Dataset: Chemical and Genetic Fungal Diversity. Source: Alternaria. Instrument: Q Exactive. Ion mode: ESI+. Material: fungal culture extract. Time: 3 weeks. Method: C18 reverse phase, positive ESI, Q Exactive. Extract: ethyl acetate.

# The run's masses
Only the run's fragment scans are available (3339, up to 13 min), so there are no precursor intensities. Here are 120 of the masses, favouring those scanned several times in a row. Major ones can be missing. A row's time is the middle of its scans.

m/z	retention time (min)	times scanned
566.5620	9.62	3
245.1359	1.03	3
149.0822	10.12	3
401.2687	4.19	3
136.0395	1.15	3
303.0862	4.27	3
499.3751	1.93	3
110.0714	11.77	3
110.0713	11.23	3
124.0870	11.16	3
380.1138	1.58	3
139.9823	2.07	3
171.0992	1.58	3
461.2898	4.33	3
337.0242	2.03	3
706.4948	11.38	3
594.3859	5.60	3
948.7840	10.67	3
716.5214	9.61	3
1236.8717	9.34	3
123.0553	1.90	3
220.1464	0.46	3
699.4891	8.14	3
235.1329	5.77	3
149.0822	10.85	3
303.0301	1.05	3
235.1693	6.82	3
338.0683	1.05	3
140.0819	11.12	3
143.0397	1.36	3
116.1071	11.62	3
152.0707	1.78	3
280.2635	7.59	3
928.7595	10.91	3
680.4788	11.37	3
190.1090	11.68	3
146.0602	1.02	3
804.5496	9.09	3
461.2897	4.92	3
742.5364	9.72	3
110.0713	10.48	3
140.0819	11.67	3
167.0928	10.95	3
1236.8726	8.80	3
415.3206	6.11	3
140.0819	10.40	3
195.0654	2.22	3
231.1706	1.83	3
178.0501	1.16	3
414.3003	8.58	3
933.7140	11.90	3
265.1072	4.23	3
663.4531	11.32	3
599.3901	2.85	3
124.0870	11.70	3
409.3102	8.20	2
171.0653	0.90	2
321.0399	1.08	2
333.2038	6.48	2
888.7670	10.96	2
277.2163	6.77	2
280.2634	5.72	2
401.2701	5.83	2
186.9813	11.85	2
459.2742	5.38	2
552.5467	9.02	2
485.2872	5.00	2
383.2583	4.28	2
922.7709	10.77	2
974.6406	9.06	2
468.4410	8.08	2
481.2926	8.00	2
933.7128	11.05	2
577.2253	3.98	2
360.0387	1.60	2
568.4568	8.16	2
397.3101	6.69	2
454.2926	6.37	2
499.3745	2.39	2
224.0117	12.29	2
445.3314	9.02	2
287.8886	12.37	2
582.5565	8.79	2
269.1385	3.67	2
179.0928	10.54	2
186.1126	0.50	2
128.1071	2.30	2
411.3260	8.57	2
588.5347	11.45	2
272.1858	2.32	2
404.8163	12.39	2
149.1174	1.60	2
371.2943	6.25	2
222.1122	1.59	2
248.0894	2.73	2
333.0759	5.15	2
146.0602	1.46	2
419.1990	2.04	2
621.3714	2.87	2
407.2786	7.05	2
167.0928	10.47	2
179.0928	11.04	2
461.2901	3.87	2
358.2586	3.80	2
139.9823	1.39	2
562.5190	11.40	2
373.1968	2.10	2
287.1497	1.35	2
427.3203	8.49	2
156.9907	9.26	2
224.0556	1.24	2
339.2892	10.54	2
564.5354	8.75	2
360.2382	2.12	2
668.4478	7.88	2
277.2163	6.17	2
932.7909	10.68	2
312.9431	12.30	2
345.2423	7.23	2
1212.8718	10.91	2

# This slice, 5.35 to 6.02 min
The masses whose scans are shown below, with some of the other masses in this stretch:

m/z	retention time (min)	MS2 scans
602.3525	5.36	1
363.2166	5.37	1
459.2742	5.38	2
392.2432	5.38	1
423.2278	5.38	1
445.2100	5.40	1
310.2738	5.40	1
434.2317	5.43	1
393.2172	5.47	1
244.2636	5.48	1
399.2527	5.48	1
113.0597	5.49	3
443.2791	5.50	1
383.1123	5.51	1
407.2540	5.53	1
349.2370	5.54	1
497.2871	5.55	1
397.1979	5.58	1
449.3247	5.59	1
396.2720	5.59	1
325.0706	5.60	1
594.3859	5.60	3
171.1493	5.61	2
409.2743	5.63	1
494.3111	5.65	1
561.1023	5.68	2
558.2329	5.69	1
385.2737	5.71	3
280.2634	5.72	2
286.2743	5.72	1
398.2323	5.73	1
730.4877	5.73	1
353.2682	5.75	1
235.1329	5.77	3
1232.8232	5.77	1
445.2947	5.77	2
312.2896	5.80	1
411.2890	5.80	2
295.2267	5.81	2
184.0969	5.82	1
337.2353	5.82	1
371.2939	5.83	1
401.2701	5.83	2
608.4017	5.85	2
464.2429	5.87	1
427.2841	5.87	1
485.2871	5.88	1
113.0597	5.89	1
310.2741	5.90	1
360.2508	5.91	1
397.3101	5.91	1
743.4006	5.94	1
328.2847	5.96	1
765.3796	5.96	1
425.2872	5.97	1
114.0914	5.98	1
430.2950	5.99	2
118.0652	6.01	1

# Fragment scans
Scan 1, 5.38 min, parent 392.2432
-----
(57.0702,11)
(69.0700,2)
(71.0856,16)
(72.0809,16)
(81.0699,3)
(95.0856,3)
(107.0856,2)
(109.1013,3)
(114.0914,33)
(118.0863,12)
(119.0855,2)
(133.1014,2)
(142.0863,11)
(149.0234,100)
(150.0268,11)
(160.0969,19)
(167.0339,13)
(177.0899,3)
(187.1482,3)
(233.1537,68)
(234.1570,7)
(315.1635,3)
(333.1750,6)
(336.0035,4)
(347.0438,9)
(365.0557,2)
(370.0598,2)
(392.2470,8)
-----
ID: Likely formula C22H33NO5 ([M+H]+, ion C22H34NO5+). Confidence 0.85.
Structure candidates for C22H33NO5 [M+H]+, most likely first: Berkedrimane A, CC(=O)NC(C(=O)OC1CCC(C)(C)C2CC=C3C(=O)OCC3C12C)C(C)C, p=22%; other, p=78%
Peak assignments: 57.0702: C4H9+; 71.0856: C5H11+; 72.0809: C4H10N+; 114.0914: C6H12NO+; 118.0863: C5H12NO2+; 142.0863: C7H12NO2+; 149.0234: C8H5O3+; 160.0969: C7H14NO3+; 167.0339: C8H7O4+; 233.1537: C15H21O2+; 392.2470: C22H34NO5+ precursor

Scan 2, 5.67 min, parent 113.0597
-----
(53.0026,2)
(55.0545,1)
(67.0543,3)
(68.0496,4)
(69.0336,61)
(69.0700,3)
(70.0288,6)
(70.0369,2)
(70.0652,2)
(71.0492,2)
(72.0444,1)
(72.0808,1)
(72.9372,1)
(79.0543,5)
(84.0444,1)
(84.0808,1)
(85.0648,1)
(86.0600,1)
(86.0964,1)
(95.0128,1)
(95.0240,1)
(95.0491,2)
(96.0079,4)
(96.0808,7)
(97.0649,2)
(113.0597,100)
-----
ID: The ion is C6H9O2+. Confidence 1.00.
Structure candidates for C6H10O3 [M+H-H2O]+, most likely first: (Hydroxyethyl)methacrylate, C=C(C)C(=O)OCCO, p=39%; other, p=61%
Peak assignments: 67.0543: C5H7+ (loss of CH2O2); 69.0336: C4H5O+ (loss of C2H4O); 69.0700: C5H9+ (loss of CO2); 113.0597: C6H9O2+ precursor

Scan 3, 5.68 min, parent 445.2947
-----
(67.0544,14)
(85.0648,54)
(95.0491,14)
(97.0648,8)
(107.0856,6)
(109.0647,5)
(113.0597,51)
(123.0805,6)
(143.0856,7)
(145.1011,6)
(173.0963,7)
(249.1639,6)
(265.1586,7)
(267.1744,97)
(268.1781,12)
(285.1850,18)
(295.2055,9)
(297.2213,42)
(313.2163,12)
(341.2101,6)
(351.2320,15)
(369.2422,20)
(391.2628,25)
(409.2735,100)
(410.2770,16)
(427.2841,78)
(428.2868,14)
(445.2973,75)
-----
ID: The ion is C27H41O5+. Confidence 1.00.
Peak assignments: 67.0544: C5H7+; 85.0648: C5H9O+; 95.0491: C6H7O+; 97.0648: C6H9O+; 107.0856: C8H11+; 109.0647: C7H9O+; 113.0597: C6H9O2+; 123.0805: C8H11O+; 143.0856: C11H11+; 145.1011: C11H13+; 173.0963: C12H13O+; 267.1744: C19H23O+; 285.1850: C19H25O2+; 295.2055: C21H27O+; 297.2213: C21H29O+; 313.2163: C21H29O2+; 351.2320: C24H31O2+; 369.2422: C24H33O3+ (loss of C3H8O2); 391.2628: C27H35O2+ (loss of 3 H2O); 409.2735: C27H37O3+ (loss of 2 H2O); 427.2841: C27H39O4+ (loss of H2O); 445.2973: C27H41O5+ precursor

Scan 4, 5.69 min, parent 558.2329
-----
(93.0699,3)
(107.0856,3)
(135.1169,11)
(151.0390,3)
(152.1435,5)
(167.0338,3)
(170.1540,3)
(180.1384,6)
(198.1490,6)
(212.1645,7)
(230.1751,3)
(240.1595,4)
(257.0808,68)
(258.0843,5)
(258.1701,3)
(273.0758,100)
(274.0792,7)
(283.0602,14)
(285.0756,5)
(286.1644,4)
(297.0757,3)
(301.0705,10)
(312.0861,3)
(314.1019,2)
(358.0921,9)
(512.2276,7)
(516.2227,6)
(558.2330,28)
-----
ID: The ion is C29H36NO10+. Confidence 0.93.
Peak assignments: 135.1169: C10H15+; 152.1435: C10H18N+; 180.1384: C11H18NO+; 198.1490: C11H20NO2+; 212.1645: C12H22NO2+; 240.1595: C13H22NO3+; 257.0808: C15H13O4+; 273.0758: C15H13O5+; 283.0602: C16H11O5+; 285.0756: C16H13O5+; 286.1644: C14H24NO5+; 301.0705: C16H13O6+; 358.0921: C18H16NO7+; 512.2276: C28H34NO8+ (loss of CH2O2); 516.2227: C27H34NO9+ (loss of C2H2O); 558.2330: C29H36NO10+ precursor

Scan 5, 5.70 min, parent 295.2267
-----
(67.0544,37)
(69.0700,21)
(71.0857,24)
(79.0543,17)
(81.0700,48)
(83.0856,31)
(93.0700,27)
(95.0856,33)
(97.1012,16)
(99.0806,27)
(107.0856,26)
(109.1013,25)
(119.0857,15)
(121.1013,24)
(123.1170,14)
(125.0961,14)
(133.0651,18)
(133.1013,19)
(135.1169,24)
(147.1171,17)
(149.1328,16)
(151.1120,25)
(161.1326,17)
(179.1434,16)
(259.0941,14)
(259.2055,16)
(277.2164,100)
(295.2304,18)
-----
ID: The ion is C18H31O3+. Confidence 1.00.
Peak assignments: 67.0544: C5H7+; 69.0700: C5H9+; 71.0857: C5H11+; 79.0543: C6H7+; 81.0700: C6H9+; 83.0856: C6H11+; 93.0700: C7H9+; 95.0856: C7H11+; 97.1012: C7H13+; 99.0806: C6H11O+; 107.0856: C8H11+; 109.1013: C8H13+; 119.0857: C9H11+; 123.1170: C9H15+; 125.0961: C8H13O+; 133.0651: C9H9O+; 133.1013: C10H13+; 135.1169: C10H15+; 147.1171: C11H15+; 149.1328: C11H17+; 151.1120: C10H15O+; 161.1326: C12H17+; 179.1434: C12H19O+; 259.2055: C18H27O+ (loss of 2 H2O); 277.2164: C18H29O2+ (loss of H2O)

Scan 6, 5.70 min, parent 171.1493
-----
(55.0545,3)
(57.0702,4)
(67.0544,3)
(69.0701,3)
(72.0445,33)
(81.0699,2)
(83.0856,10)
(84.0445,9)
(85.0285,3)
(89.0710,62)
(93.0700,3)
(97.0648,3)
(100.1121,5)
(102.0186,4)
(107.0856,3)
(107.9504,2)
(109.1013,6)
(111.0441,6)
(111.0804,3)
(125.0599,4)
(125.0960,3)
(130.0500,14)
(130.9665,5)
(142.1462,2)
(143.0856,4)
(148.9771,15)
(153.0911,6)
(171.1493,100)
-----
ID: Likely formula C9H18N2O ([M+H]+, ion C9H19N2O+). Confidence 0.92.
Structure candidates for C9H18N2O [M+H]+, most likely first: 3-Cyclohexyl-1,1-dimethylurea, CN(C)C(=O)NC1CCCCC1, p=14%; other, p=86%
Peak assignments: 55.0545: C4H7+; 57.0702: C4H9+; 67.0544: C5H7+; 69.0701: C5H9+; 72.0445: C3H6NO+ (loss of C6H13N); 81.0699: C6H9+ (loss of C3H10N2O); 83.0856: C6H11+ (loss of C3H8N2O); 84.0445: C4H6NO+ (loss of C5H13N); 89.0710: C3H9N2O+ (loss of C6H10); 93.0700: C7H9+; 97.0648: C6H9O+ (loss of C3H10N2); 100.1121: C6H14N+ (loss of C3H5NO); 107.0856: C8H11+; 109.1013: C8H13+ (loss of CH6N2O); 111.0804: C7H11O+ (loss of C2H8N2); 125.0960: C8H13O+ (loss of CH6N2); 171.1493: C9H19N2O+ precursor

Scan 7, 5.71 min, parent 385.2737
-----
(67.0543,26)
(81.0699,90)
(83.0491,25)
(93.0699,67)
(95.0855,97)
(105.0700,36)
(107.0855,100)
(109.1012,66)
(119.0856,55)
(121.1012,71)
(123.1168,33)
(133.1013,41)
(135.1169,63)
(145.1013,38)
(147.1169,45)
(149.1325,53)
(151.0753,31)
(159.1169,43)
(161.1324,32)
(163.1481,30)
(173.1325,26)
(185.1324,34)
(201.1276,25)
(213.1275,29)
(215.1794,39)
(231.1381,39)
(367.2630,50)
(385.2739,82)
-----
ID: Neutral formula C25H38O4 ([M+H-H2O]+); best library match terpestacin, SMILES C1C=C(C)CCC(O)C(C)=CCC2C(C(C)CO)=C(O)C(=O)C2(C)CC=C(C)C1. Class: Organic oxygen compounds / Organooxygen compounds.
Peak assignments: 81.0699: C6H9+; 93.0699: C7H9+; 95.0855: C7H11+; 105.0700: C8H9+; 107.0855: C8H11+; 109.1012: C8H13+; 119.0856: C9H11+; 123.1168: C9H15+; 133.1013: C10H13+; 135.1169: C10H15+; 145.1013: C11H13+; 147.1169: C11H15+; 149.1325: C11H17+; 151.0753: C9H11O2+; 159.1169: C12H15+; 161.1324: C12H17+; 163.1481: C12H19+; 173.1325: C13H17+; 185.1324: C14H17+; 213.1275: C15H17O+; 215.1794: C16H23+; 231.1381: C15H19O2+; 367.2630: C25H35O2+ (loss of H2O); 385.2739: C25H37O3+ precursor

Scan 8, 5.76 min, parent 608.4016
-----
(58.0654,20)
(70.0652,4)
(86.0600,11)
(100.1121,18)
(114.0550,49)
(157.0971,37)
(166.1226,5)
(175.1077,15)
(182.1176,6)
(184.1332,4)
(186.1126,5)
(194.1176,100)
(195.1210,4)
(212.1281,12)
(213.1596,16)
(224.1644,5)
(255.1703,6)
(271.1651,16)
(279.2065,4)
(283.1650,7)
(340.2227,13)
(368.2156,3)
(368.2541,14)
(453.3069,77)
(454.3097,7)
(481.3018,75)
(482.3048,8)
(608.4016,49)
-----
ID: The ion is C31H54N5O7+. Confidence 1.00. Class: Peptidomimetics.
Peak assignments: 58.0654: C3H8N+; 86.0600: C4H8NO+; 100.1121: C6H14N+; 114.0550: C5H8NO2+; 157.0971: C7H13N2O2+; 166.1226: C10H16NO+; 175.1077: C7H15N2O3+; 182.1176: C10H16NO2+; 184.1332: C10H18NO2+; 186.1126: C9H16NO3+; 194.1176: C11H16NO2+; 212.1281: C11H18NO3+; 213.1596: C11H21N2O2+; 224.1644: C13H22NO2+; 255.1703: C13H23N2O3+; 271.1651: C13H23N2O4+; 279.2065: C16H27N2O2+; 283.1650: C14H23N2O4+; 340.2227: C17H30N3O4+; 368.2541: C19H34N3O4+; 453.3069: C23H41N4O5+; 481.3018: C24H41N4O6+; 608.4016: C31H54N5O7+ precursor

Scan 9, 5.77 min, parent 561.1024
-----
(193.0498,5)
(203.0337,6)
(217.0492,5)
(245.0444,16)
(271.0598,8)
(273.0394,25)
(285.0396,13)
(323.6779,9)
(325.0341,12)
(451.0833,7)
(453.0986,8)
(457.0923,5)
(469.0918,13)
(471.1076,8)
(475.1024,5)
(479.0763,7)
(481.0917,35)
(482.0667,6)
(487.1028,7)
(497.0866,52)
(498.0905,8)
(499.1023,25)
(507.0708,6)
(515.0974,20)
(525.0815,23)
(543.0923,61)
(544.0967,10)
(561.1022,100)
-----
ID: The ion is C29H21O12+. Confidence 0.99.
Peak assignments: 193.0498: C10H9O4+; 203.0337: C11H7O4+; 217.0492: C12H9O4+; 245.0444: C13H9O5+; 271.0598: C15H11O5+; 273.0394: C14H9O6+; 285.0396: C15H9O6+; 325.0341: C17H9O7+; 457.0923: C26H17O8+; 469.0918: C27H17O8+ (loss of C2H4O4); 471.1076: C27H19O8+ (loss of C2H2O4); 475.1024: C26H19O9+ (loss of C3H2O3); 479.0763: C28H15O8+; 481.0917: C28H17O8+ (loss of CH4O4); 487.1028: C27H19O9+ (loss of C2H2O3); 497.0866: C28H17O9+ (loss of CH2O2 + H2O); 499.1023: C28H19O9+ (loss of CH2O3); 507.0708: C29H15O9+ (loss of 3 H2O); 515.0974: C28H19O10+ (loss of CH2O2); 525.0815: C29H17O10+ (loss of 2 H2O); 543.0923: C29H19O11+ (loss of H2O); 561.1022: C29H21O12+ precursor

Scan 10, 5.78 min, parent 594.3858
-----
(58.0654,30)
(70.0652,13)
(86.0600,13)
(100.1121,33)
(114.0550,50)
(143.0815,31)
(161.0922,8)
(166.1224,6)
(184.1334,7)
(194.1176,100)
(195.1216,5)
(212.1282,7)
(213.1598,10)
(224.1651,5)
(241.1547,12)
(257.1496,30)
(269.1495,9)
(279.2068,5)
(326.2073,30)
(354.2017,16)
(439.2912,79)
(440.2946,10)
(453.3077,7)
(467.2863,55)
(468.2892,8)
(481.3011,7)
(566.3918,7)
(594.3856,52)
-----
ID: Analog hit: cyclo[N(Me)Ala-bAla-D-OLeu-Pro-Ile-N(Me)Ile] | CCC(C)C1NC(=O)C2CCCN2C(=O)C(CC(C)C)OC(=O)CCNC(=O)C(C)N(C)C(=O)C(C(C)CC)N(C)C1=O | [M+H]+ | delta -14.0157 | -CH2. Formula C30H51N5O7, [M+H]+. The link is tentative.
Peak assignments: 58.0654: C3H8N+; 86.0600: C4H8NO+; 100.1121: C6H14N+; 114.0550: C5H8NO2+; 143.0815: C6H11N2O2+; 161.0922: C6H13N2O3+; 194.1176: C11H16NO2+; 212.1282: C11H18NO3+; 257.1496: C12H21N2O4+; 279.2068: C16H27N2O2+; 326.2073: C16H28N3O4+; 439.2912: C22H39N4O5+; 453.3077: C23H41N4O5+; 467.2863: C23H39N4O6+; 481.3011: C24H41N4O6+; 594.3856: C30H52N5O7+ precursor

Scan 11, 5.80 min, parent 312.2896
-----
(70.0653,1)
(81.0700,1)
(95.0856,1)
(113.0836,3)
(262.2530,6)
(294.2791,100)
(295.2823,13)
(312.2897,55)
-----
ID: Likely formula C19H37NO2 ([M+H]+, ion C19H38NO2+). Confidence 0.82.
Peak assignments: 262.2530: C18H32N+; 294.2791: C19H36NO+ (loss of H2O); 312.2897: C19H38NO2+ precursor

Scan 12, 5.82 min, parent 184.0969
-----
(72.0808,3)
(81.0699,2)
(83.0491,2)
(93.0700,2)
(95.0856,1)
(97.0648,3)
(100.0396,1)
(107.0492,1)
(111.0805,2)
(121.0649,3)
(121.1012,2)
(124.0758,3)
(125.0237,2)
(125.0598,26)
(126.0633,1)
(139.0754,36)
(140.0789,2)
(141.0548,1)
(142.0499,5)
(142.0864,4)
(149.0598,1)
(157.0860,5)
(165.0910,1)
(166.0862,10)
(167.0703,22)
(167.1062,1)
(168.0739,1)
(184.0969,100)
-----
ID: Likely formula C9H13NO3 ([M+H]+, ion C9H14NO3+). Confidence 0.92.
Structure candidates for C9H13NO3 [M+H]+, most likely first: 3-Aipta, CC(=O)C1=C(O)C(C(C)C)NC1=O, p=15%; other, p=85%
Peak assignments: 72.0808: C4H10N+; 81.0699: C6H9+; 83.0491: C5H7O+; 93.0700: C7H9+ (loss of C2H5NO3); 97.0648: C6H9O+ (loss of C3H5NO2); 111.0805: C7H11O+ (loss of C2H3NO2); 121.0649: C8H9O+ (loss of CH5NO2); 124.0758: C7H10NO+ (loss of C2H4O2); 125.0237: C6H5O3+ (loss of C3H9N); 125.0598: C7H9O2+ (loss of C2H5NO); 139.0754: C8H11O2+ (loss of CH3NO); 142.0499: C6H8NO3+ (loss of C3H6); 142.0864: C7H12NO2+ (loss of C2H2O); 157.0860: C8H13O3+ (loss of HCN); 166.0862: C9H12NO2+ (loss of H2O); 167.0703: C9H11O3+ (loss of NH3); 184.0969: C9H14NO3+ precursor

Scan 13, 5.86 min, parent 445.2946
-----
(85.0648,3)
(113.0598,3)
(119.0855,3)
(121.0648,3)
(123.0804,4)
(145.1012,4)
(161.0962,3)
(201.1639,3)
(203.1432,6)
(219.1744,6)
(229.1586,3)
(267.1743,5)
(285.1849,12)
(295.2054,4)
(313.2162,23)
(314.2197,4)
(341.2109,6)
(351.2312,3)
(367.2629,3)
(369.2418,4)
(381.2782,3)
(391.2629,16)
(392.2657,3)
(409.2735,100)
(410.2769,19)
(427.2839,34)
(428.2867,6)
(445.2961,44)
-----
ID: The ion is C27H41O5+. Confidence 1.00.
Peak assignments: 123.0804: C8H11O+; 203.1432: C14H19O+; 219.1744: C15H23O+; 267.1743: C19H23O+; 285.1849: C19H25O2+; 313.2162: C21H29O2+; 341.2109: C22H29O3+; 369.2418: C24H33O3+ (loss of C3H8O2); 391.2629: C27H35O2+ (loss of 3 H2O); 409.2735: C27H37O3+ (loss of 2 H2O); 427.2839: C27H39O4+ (loss of H2O); 445.2961: C27H41O5+ precursor

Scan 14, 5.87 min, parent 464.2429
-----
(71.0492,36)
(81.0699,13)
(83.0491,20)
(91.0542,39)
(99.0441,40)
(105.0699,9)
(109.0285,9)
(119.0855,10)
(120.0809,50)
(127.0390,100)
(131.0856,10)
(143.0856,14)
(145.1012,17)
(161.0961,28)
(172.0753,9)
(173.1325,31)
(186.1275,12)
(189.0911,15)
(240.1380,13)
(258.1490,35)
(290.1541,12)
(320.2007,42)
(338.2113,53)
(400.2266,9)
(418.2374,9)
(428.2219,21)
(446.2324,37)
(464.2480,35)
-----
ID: The ion is C28H34NO5+. Confidence 1.00.
Peak assignments: 71.0492: C4H7O+; 81.0699: C6H9+; 83.0491: C5H7O+; 91.0542: C7H7+; 99.0441: C5H7O2+; 105.0699: C8H9+; 109.0285: C6H5O2+; 119.0855: C9H11+; 120.0809: C8H10N+; 127.0390: C6H7O3+; 131.0856: C10H11+; 143.0856: C11H11+; 145.1012: C11H13+; 161.0961: C11H13O+; 172.0753: C11H10NO+; 173.1325: C13H17+; 186.1275: C13H16N+; 189.0911: C12H13O2+; 240.1380: C16H18NO+; 258.1490: C16H20NO2+; 290.1541: C20H20NO+; 320.2007: C22H26NO+; 338.2113: C22H28NO2+; 400.2266: C27H30NO2+ (loss of CH2O2 + H2O); 418.2374: C27H32NO3+ (loss of CH2O2); 428.2219: C28H30NO3+ (loss of 2 H2O); 446.2324: C28H32NO4+ (loss of H2O); 464.2480: C28H34NO5+ precursor

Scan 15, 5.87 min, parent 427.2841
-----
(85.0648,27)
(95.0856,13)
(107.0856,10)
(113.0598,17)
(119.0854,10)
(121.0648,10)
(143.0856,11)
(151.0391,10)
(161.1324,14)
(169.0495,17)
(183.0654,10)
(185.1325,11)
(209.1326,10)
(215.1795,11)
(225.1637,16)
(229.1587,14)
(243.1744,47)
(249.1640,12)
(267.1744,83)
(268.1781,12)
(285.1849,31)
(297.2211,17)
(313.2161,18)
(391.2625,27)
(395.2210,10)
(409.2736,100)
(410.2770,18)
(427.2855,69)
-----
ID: The ion is C27H39O4+. Confidence 0.99.
Peak assignments: 85.0648: C5H9O+; 95.0856: C7H11+; 107.0856: C8H11+; 113.0598: C6H9O2+; 119.0854: C9H11+; 121.0648: C8H9O+; 143.0856: C11H11+; 151.0391: C8H7O3+; 161.1324: C12H17+; 169.0495: C8H9O4+; 183.0654: C9H11O4+; 185.1325: C14H17+; 209.1326: C16H17+; 215.1795: C16H23+; 225.1637: C17H21+; 229.1587: C16H21O+; 243.1744: C17H23O+; 249.1640: C19H21+; 267.1744: C19H23O+; 285.1849: C19H25O2+; 297.2211: C21H29O+; 313.2161: C21H29O2+; 391.2625: C27H35O2+ (loss of 2 H2O); 409.2736: C27H37O3+ (loss of H2O); 427.2855: C27H39O4+ precursor

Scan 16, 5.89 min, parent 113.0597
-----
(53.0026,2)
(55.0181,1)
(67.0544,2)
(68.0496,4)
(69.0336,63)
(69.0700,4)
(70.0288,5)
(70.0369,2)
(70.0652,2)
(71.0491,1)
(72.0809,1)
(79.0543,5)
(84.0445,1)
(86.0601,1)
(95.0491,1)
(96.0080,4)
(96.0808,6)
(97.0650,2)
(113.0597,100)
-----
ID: The ion is C6H9O2+. Confidence 1.00.
Structure candidates for C6H10O3 [M+H-H2O]+, most likely first: (Hydroxyethyl)methacrylate, C=C(C)C(=O)OCCO, p=39%; other, p=61%
Peak assignments: 69.0336: C4H5O+ (loss of C2H4O); 69.0700: C5H9+ (loss of CO2); 113.0597: C6H9O2+ precursor

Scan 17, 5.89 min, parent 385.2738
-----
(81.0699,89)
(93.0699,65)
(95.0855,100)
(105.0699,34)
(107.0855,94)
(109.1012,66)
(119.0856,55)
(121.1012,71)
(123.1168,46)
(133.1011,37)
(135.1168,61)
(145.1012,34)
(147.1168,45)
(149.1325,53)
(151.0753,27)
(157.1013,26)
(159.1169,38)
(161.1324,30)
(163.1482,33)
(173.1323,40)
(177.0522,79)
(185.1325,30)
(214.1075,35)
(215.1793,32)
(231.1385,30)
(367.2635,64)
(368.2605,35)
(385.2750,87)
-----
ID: The ion is C25H37O3+. Confidence 1.00.
Peak assignments: 81.0699: C6H9+; 93.0699: C7H9+; 95.0855: C7H11+; 105.0699: C8H9+; 107.0855: C8H11+; 109.1012: C8H13+; 119.0856: C9H11+; 123.1168: C9H15+; 133.1011: C10H13+; 135.1168: C10H15+; 145.1012: C11H13+; 147.1168: C11H15+; 149.1325: C11H17+; 151.0753: C9H11O2+; 157.1013: C12H13+; 159.1169: C12H15+; 161.1324: C12H17+; 163.1482: C12H19+; 173.1323: C13H17+; 185.1325: C14H17+; 215.1793: C16H23+; 231.1385: C15H19O2+; 367.2635: C25H35O2+ (loss of H2O); 385.2750: C25H37O3+ precursor

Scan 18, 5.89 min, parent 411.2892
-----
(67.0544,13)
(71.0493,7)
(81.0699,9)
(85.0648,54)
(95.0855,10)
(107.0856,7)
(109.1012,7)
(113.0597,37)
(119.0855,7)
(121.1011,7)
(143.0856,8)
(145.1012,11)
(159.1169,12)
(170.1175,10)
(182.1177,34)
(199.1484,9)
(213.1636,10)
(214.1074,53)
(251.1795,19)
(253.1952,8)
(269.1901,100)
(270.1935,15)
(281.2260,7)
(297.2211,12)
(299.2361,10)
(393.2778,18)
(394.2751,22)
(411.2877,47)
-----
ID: The ion is C27H39O3+. Confidence 1.00. Class: Steroids and steroid derivatives.
Peak assignments: 67.0544: C5H7+; 71.0493: C4H7O+; 81.0699: C6H9+; 85.0648: C5H9O+; 95.0855: C7H11+; 107.0856: C8H11+; 109.1012: C8H13+; 113.0597: C6H9O2+; 119.0855: C9H11+; 143.0856: C11H11+; 145.1012: C11H13+; 159.1169: C12H15+; 199.1484: C15H19+; 213.1636: C16H21+; 251.1795: C19H23+; 253.1952: C19H25+; 269.1901: C19H25O+; 281.2260: C21H29+; 297.2211: C21H29O+; 299.2361: C21H31O+; 393.2778: C27H37O2+ (loss of H2O); 411.2877: C27H39O3+ precursor

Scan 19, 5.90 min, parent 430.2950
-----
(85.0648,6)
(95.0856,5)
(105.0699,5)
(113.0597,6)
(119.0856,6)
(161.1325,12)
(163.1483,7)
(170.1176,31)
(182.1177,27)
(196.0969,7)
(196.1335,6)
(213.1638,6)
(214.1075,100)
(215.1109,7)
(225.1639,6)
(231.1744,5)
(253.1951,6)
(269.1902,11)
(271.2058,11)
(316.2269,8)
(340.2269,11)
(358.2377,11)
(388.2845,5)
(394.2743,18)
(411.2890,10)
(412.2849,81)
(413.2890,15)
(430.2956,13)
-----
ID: Level 2: C26H39NO4 | [M+H]+ | CCC(C)c1c(O)c(C(=O)C2C3C(C)CC(C)CC3C=CC2C2(C)OC2C)c(O)n1C.
Peak assignments: 95.0856: C7H11+; 105.0699: C8H9+; 119.0856: C9H11+; 161.1325: C12H17+; 163.1483: C12H19+; 170.1176: C9H16NO2+ (*c1c(O)c(C(C)CC)n(C)c1O); 182.1177: C10H16NO2+; 196.0969: C10H14NO3+ (*C(=O)c1c(O)c(C(C)CC)n(C)c1O); 196.1335: C11H18NO2+; 213.1638: C16H21+; 214.1075: C10H16NO4+; 225.1639: C17H21+; 231.1744: C16H23O+; 316.2269: C20H30NO2+; 340.2269: C22H30NO2+ (loss of C4H10O2); 358.2377: C22H32NO3+ (*C1C=CC2CC(C)CC(C)C2C1C(=O)c1c(O)c(C(C)CC)n(C)c1O); 388.2845: C24H38NO3+ (loss of C2H2O); 394.2743: C26H36NO2+ (loss of 2 H2O); 412.2849: C26H38NO3+ (loss of H2O); 430.2956: C26H40NO4+ precursor

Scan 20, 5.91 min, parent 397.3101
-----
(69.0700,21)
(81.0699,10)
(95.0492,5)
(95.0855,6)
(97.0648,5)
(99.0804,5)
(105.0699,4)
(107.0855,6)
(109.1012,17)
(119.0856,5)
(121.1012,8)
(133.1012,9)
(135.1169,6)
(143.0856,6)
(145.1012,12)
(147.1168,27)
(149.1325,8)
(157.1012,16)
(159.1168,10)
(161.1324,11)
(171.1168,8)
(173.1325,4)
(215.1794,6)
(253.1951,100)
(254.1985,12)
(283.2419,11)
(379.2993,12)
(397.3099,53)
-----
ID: The ion is C27H41O2+. Confidence 1.00.
Peak assignments: 69.0700: C5H9+; 81.0699: C6H9+; 95.0492: C6H7O+; 95.0855: C7H11+; 97.0648: C6H9O+; 99.0804: C6H11O+; 105.0699: C8H9+; 107.0855: C8H11+; 109.1012: C8H13+; 119.0856: C9H11+; 133.1012: C10H13+; 135.1169: C10H15+; 143.0856: C11H11+; 145.1012: C11H13+; 147.1168: C11H15+; 149.1325: C11H17+; 157.1012: C12H13+; 159.1168: C12H15+; 161.1324: C12H17+; 171.1168: C13H15+; 173.1325: C13H17+; 215.1794: C16H23+; 253.1951: C19H25+; 283.2419: C21H31+; 379.2993: C27H39O+ (loss of H2O); 397.3099: C27H41O2+ precursor

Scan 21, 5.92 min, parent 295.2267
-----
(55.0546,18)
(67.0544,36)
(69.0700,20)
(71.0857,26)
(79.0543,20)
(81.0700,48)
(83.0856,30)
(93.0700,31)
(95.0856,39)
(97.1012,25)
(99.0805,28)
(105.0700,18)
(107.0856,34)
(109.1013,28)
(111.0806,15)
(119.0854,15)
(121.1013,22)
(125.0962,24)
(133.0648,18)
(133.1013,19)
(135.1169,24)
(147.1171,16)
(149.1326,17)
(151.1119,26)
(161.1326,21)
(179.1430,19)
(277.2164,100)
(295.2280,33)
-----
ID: The ion is C18H31O3+. Confidence 1.00.
Peak assignments: 55.0546: C4H7+; 67.0544: C5H7+; 69.0700: C5H9+; 71.0857: C5H11+; 79.0543: C6H7+; 81.0700: C6H9+; 83.0856: C6H11+; 93.0700: C7H9+; 95.0856: C7H11+; 97.1012: C7H13+; 99.0805: C6H11O+; 105.0700: C8H9+; 107.0856: C8H11+; 109.1013: C8H13+; 111.0806: C7H11O+; 119.0854: C9H11+; 125.0962: C8H13O+; 133.0648: C9H9O+; 133.1013: C10H13+; 135.1169: C10H15+; 147.1171: C11H15+; 149.1326: C11H17+; 151.1119: C10H15O+; 161.1326: C12H17+; 179.1430: C12H19O+; 277.2164: C18H29O2+ (loss of H2O); 295.2280: C18H31O3+ precursor

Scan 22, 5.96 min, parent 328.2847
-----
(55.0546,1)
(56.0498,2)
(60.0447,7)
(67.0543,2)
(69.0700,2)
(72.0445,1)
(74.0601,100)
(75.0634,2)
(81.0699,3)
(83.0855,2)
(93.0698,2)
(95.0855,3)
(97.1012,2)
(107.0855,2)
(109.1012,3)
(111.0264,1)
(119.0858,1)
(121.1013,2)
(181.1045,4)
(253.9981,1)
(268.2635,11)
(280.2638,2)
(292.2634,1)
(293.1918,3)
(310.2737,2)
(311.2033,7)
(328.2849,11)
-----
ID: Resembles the [M+H]+ spectrum of 3-hydroxyhexadecanoyl serine (CCCCCCCCCCCCCC(O)CC(=O)NC(CO)C(=O)O, m/z 360.2744); the precursor differs by -O2. Ion C19H38NO3+, neutral C19H37NO3. Probably two oxygens fewer; the site is not known. The scaffold is a hypothesis.
Peak assignments: 55.0546: C4H7+; 56.0498: C3H6N+; 60.0447: C2H6NO+; 67.0543: C5H7+; 69.0700: C5H9+; 74.0601: C3H8NO+; 81.0699: C6H9+; 83.0855: C6H11+; 93.0698: C7H9+; 95.0855: C7H11+; 97.1012: C7H13+; 107.0855: C8H11+; 109.1012: C8H13+; 292.2634: C19H34NO+ (loss of 2 H2O); 310.2737: C19H36NO2+ (loss of H2O); 328.2849: C19H38NO3+ precursor

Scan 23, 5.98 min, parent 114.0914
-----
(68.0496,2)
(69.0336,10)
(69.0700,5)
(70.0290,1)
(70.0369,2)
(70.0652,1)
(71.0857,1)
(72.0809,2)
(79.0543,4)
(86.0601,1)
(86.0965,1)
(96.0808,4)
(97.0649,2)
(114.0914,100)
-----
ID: [M+H]+ of C6H11NO, probably Caprolactam, OC1=NCCCCC1. Confidence 0.76.
Structure candidates, most likely first: Caprolactam, OC1=NCCCCC1 as [M+H]+, p=76%; Aminocaproic acid, NCCCCCC(=O)O as [M+H-H2O]+, p=8%; other, p=16%
Peak assignments: 68.0496: C4H6N+ (loss of C2H6O); 69.0336: C4H5O+ (loss of C2H7N); 69.0700: C5H9+ (loss of CH3NO); 70.0290: C3H4NO+ (loss of C3H8); 70.0652: C4H8N+ (loss of C2H4O); 71.0857: C5H11+ (loss of HNCO); 72.0809: C4H10N+ (loss of C2H2O); 79.0543: C6H7+ (loss of H2O + NH3); 86.0601: C4H8NO+ (loss of C2H4); 86.0965: C5H12N+ (loss of CO); 96.0808: C6H10N+ (loss of H2O); 97.0649: C6H9O+ (loss of NH3); 114.0914: C6H12NO+ precursor

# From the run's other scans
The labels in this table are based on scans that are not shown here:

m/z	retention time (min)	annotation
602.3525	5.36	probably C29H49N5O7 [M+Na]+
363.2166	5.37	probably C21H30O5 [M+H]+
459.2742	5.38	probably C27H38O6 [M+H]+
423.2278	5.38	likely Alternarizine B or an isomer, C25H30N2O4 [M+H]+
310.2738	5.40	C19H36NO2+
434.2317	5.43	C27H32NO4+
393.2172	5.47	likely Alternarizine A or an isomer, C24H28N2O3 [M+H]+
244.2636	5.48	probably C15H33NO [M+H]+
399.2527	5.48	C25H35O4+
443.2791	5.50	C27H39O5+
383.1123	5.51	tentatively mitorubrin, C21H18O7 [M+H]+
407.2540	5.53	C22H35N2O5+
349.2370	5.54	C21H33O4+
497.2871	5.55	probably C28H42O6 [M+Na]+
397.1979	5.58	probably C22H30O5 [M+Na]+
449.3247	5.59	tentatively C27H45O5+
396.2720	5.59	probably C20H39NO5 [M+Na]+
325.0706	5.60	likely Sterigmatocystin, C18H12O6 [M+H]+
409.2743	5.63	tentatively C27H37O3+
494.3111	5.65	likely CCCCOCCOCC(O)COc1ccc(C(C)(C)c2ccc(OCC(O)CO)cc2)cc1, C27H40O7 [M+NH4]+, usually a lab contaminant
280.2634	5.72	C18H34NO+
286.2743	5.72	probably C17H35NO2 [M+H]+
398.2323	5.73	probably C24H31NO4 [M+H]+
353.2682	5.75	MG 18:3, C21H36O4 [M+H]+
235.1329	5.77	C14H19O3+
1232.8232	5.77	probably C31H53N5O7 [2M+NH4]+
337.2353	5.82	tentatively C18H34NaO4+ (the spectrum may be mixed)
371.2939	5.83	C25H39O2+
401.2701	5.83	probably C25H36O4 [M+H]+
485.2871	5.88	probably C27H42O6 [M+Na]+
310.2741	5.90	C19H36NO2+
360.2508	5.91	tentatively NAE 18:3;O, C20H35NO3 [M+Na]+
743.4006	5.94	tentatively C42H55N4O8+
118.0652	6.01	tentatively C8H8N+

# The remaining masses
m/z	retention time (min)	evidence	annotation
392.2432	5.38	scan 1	probably C22H33NO5 [M+H]+
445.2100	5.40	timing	probably [M+Na]+ of the molecule that gives 423.2278 (likely Alternarizine B or an isomer)
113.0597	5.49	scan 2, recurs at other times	C6H9O2+ (perhaps background, or a peak's tail)
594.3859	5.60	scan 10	probably C30H51N5O7 [M+H]+
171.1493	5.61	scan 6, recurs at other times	probably C9H18N2O [M+H]+ (perhaps background, or a peak's tail)
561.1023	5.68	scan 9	C29H21O12+
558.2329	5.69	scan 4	C29H36NO10+
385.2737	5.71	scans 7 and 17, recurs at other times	putatively terpestacin, C25H38O4 [M+H-H2O]+ (perhaps background, or a peak's tail)
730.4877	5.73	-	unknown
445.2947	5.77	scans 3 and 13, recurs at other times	C27H41O5+ (perhaps background, or a peak's tail)
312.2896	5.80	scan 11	probably C19H37NO2 [M+H]+
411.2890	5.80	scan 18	C27H39O3+
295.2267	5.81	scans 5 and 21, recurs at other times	C18H31O3+ (perhaps background, or a peak's tail)
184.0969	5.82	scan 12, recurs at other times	probably C9H13NO3 [M+H]+ (perhaps background, or a peak's tail)
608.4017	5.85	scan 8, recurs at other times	C31H54N5O7+ (perhaps background, or a peak's tail)
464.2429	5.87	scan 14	C28H34NO5+
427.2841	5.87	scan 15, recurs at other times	C27H39O4+ (perhaps background, or a peak's tail)
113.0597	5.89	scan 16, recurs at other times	C6H9O2+ (perhaps background, or a peak's tail)
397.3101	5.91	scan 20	C27H41O2+
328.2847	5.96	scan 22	probably C19H37NO3 [M+H]+
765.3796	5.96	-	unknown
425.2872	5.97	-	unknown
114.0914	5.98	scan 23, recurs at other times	likely Caprolactam, C6H11NO [M+H]+, usually a lab contaminant (perhaps background, or a peak's tail)
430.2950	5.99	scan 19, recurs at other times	putatively CCC(C)c1c(O)c(C(=O)C2C3C(C)CC(C)CC3C=CC2C2(C)OC2C)c(O)n1C, C26H39NO4 [M+H]+ (perhaps background, or a peak's tail)

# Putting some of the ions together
- At 5.38 min, 2 masses probably come from one molecule, likely Alternarizine B or an isomer (C25H30N2O4): 423.2278 [M+H]+ and 445.2100 [M+Na]+.